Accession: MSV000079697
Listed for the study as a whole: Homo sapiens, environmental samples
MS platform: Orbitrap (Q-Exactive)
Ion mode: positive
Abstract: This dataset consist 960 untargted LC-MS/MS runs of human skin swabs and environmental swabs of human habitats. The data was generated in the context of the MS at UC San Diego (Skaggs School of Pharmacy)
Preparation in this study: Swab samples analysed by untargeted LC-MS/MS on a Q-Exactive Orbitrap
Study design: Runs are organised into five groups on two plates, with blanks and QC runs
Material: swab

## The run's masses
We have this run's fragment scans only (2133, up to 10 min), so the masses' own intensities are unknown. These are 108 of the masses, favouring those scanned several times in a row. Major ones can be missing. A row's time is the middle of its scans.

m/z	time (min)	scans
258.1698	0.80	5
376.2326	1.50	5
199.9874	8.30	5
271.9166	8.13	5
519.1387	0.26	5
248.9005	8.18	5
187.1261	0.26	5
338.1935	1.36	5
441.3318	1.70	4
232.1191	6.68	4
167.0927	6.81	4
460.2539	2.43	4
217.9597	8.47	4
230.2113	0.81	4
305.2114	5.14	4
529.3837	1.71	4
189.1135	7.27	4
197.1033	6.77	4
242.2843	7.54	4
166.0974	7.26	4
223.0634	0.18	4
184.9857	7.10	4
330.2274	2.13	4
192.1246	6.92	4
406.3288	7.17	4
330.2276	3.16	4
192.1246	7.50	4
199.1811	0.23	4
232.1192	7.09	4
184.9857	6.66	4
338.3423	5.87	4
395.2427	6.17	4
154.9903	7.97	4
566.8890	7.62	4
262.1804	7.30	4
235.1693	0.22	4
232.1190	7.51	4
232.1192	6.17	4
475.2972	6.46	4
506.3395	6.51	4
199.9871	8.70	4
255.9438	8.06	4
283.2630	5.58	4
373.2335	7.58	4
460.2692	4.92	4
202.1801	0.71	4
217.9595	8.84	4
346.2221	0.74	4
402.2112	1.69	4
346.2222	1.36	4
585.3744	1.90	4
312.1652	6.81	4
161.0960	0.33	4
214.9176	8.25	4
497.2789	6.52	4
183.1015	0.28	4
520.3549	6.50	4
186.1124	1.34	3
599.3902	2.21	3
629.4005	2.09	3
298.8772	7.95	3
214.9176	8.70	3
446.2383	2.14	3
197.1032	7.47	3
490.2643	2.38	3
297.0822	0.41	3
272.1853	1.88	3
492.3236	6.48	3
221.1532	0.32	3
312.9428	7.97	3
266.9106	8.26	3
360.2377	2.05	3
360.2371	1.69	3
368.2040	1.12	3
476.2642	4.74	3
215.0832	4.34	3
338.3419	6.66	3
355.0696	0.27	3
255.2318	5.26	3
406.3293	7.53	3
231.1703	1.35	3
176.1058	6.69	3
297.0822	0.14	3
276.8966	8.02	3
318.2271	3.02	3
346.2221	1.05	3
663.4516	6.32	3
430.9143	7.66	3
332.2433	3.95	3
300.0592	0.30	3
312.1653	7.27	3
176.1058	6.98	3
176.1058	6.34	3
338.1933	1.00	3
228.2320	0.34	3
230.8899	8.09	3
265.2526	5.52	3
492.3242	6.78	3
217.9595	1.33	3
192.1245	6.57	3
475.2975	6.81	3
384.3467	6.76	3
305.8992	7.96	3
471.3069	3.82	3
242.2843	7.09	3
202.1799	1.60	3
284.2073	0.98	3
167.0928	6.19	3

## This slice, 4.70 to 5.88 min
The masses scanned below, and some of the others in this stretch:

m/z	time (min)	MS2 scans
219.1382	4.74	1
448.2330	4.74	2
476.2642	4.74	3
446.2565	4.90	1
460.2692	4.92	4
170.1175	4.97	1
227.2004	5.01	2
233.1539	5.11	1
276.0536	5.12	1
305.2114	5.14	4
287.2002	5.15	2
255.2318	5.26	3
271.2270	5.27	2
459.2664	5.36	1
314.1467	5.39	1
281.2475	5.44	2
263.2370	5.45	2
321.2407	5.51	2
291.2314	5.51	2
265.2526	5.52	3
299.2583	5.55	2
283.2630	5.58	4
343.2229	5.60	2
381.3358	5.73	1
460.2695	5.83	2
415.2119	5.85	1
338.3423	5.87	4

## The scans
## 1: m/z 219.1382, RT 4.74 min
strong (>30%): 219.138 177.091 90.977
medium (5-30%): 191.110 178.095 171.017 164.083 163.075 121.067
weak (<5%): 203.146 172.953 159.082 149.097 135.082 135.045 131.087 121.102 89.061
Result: Likely formula C14H18O2 ([M+H]+, ion C14H19O2+). (p = 0.71).
Candidates for C14H18O2 [M+H]+, with the chance of each:
- 20% 2,2,7,7-tetramethyl-3,6-dihydrofuro[3,2-g][1]benzofuran, CC1(C)Cc2ccc3c(c2O1)OC(C)(C)C3
- 16% 2,2-dimethyl-7-(2-methylprop-2-enoxy)-3H-1-benzofuran, C=C(C)COc1cccc2c1OC(C)(C)C2
- 6% 3,8-dimethyl-2,3,4,7,8,9-hexahydropyrano[2,3-g]chromene, CC1COc2cc3c(cc2C1)OCC(C)C3
- 58% none of these
Annotated peaks:
- 149.097 = C10H13O+ (C4H6O lost)
- 163.075 = C10H11O2+ (C4H8 lost)
- 164.083 = C10H12O2+•
- 177.091 = C11H13O2+ (C3H6 lost)
- 219.138 = C14H19O2+ (precursor)

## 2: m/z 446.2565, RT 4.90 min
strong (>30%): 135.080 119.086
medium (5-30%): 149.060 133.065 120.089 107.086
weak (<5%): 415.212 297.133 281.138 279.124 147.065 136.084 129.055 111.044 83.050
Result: Likely formula C25H32O6 ([M+NH4]+, ion C25H36NO6+). (p = 0.89).
Candidates for C25H32O6 [M+NH4]+, with the chance of each:
- 13% Cc1ccc(C2OC(C(O)CO)C3OC(c4ccc(C)c(C)c4)OC(C)C3O2)cc1C
- 9% Cc1ccc(C2OC3COC(c4ccc(C(C)C)cc4)OC3C(C(O)CO)O2)cc1C
- 5% Cc1ccc(C2OCC3OC(c4ccc(C(C)C)cc4)OC(C(O)CO)C3O2)cc1C
- 73% none of these
Annotated peaks:
- 107.086 = C8H11+
- 119.086 = C9H11+
- 129.055 = C6H9O3+
- 133.065 = C9H9O+
- 135.080 = C9H11O+
- 149.060 = C9H9O2+
- 415.212 = C24H31O6+ (CH5N lost)

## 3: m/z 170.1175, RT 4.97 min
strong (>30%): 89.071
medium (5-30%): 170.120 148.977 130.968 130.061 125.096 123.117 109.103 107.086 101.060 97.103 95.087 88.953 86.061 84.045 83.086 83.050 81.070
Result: Best ion formula, uncertain: C9H16NO2+. This spectrum alone may not be enough to confirm it. Much of the strong signal is not assigned to this ion.

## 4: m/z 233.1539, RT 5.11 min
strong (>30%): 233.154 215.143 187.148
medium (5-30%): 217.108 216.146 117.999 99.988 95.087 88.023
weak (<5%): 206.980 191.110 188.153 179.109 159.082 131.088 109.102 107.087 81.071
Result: Likely formula C15H20O2 ([M+H]+, ion C15H21O2+). (p = 0.85).
Annotated peaks:
- 107.087 = C8H11+
- 109.102 = C8H13+
- 187.148 = C14H19+ (CH2O2 lost)
- 215.143 = C15H19O+ (H2O lost)
- 233.154 = C15H21O2+ (precursor)

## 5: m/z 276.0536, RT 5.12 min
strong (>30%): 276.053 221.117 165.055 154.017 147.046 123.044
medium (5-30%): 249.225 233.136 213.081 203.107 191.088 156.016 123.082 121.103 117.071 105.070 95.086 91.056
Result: Small ions: 105.070 C8H9+, 95.086 C7H11+.

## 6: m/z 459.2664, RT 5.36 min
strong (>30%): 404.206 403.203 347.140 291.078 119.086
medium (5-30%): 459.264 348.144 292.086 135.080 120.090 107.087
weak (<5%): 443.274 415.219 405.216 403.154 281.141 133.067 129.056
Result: Small ions: 119.086 C9H11+. Ranked ion formulas (unconfirmed): C27H40O4P+ 0.17.

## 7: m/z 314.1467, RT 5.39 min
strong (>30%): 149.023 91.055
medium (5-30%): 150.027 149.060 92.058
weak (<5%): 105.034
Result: [M+H]+ of C19H20O4; probably Benzyl butyl phthalate, CCCCOC(=O)c1ccccc1C(=O)OCc1ccccc1 or a near isomer. What was isolated is the M+1 isotope of that ion. (p = 0.83)

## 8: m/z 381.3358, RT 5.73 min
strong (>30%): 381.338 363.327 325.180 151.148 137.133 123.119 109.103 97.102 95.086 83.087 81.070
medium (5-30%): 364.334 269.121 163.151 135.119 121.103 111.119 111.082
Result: Mass differences fit H2O to 363.327. Small ions: 151.148 C11H19+, 137.133 C10H17+, 97.102 C7H13+, 95.086 C7H11+, 81.070 C6H9+.

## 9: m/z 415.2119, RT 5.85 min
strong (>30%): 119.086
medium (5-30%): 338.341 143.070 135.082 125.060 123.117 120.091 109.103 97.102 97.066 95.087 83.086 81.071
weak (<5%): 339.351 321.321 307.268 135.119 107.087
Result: [M+H]+ of C24H30O6; a weak lead is Austinoneol, C=C1C2(C)CC3=C(C)C4(C=CC(=O)OC4(C)C)CCC3(C)C1(C(=O)OC)C(=O)C2O or something close to it. (p = 0.58).
Candidates for C24H30O6 [M+H]+, with the chance of each:
- 43% Austinoneol, C=C1C2(C)CC3=C(C)C4(C=CC(=O)OC4(C)C)CCC3(C)C1(C(=O)OC)C(=O)C2O
- 57% none of these
Annotated peaks:
- 81.071 = C6H9+
- 83.086 = C6H11+
- 97.102 = C7H13+
- 119.086 = C9H11+
- 125.060 = C7H9O2+
- 143.070 = C7H11O3+

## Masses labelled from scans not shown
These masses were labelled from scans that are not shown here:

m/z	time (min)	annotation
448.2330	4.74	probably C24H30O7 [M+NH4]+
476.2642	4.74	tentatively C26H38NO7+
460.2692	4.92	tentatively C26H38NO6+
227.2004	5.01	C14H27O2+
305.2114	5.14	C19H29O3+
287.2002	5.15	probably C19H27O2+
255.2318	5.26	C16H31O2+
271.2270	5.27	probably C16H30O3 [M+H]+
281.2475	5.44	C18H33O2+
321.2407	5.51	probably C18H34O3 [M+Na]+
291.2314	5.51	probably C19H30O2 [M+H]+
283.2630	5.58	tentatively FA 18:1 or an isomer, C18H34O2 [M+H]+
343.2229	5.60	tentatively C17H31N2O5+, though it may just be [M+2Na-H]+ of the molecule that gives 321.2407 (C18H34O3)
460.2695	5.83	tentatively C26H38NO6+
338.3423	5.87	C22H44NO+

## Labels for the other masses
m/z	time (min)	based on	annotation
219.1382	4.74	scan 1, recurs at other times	probably C14H18O2 [M+H]+ (perhaps background, or a peak's tail)
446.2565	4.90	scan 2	probably C25H32O6 [M+NH4]+
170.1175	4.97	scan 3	tentatively C9H16NO2+ (the spectrum may be mixed)
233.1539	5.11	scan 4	probably C15H20O2 [M+H]+
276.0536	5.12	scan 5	not assigned
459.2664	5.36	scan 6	not assigned
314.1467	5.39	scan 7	perhaps an isotope peak of C19H21O4+
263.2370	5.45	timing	probably [M+H-2H2O]+ of the molecule that gives 321.2407 (C18H34O3)
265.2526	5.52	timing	probably [M+H-H2O]+ of the molecule that gives 283.2630 (tentatively FA 18:1 or an isomer)
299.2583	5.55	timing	probably [M+H]+ of the molecule that gives 321.2407 (C18H34O3)
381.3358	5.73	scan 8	not assigned
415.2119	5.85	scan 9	tentatively Austinoneol or an isomer, C24H30O6 [M+H]+

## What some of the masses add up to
- At 5.51 min, 3 masses probably come from one molecule, C18H34O3: 321.2407 [M+Na]+, 299.2583 [M+H]+ and 263.2370 [M+H-2H2O]+.
- At 5.58 min, 2 masses probably come from one molecule, tentatively FA 18:1 or an isomer (C18H34O2): 283.2630 [M+H]+ and 265.2526 [M+H-H2O]+.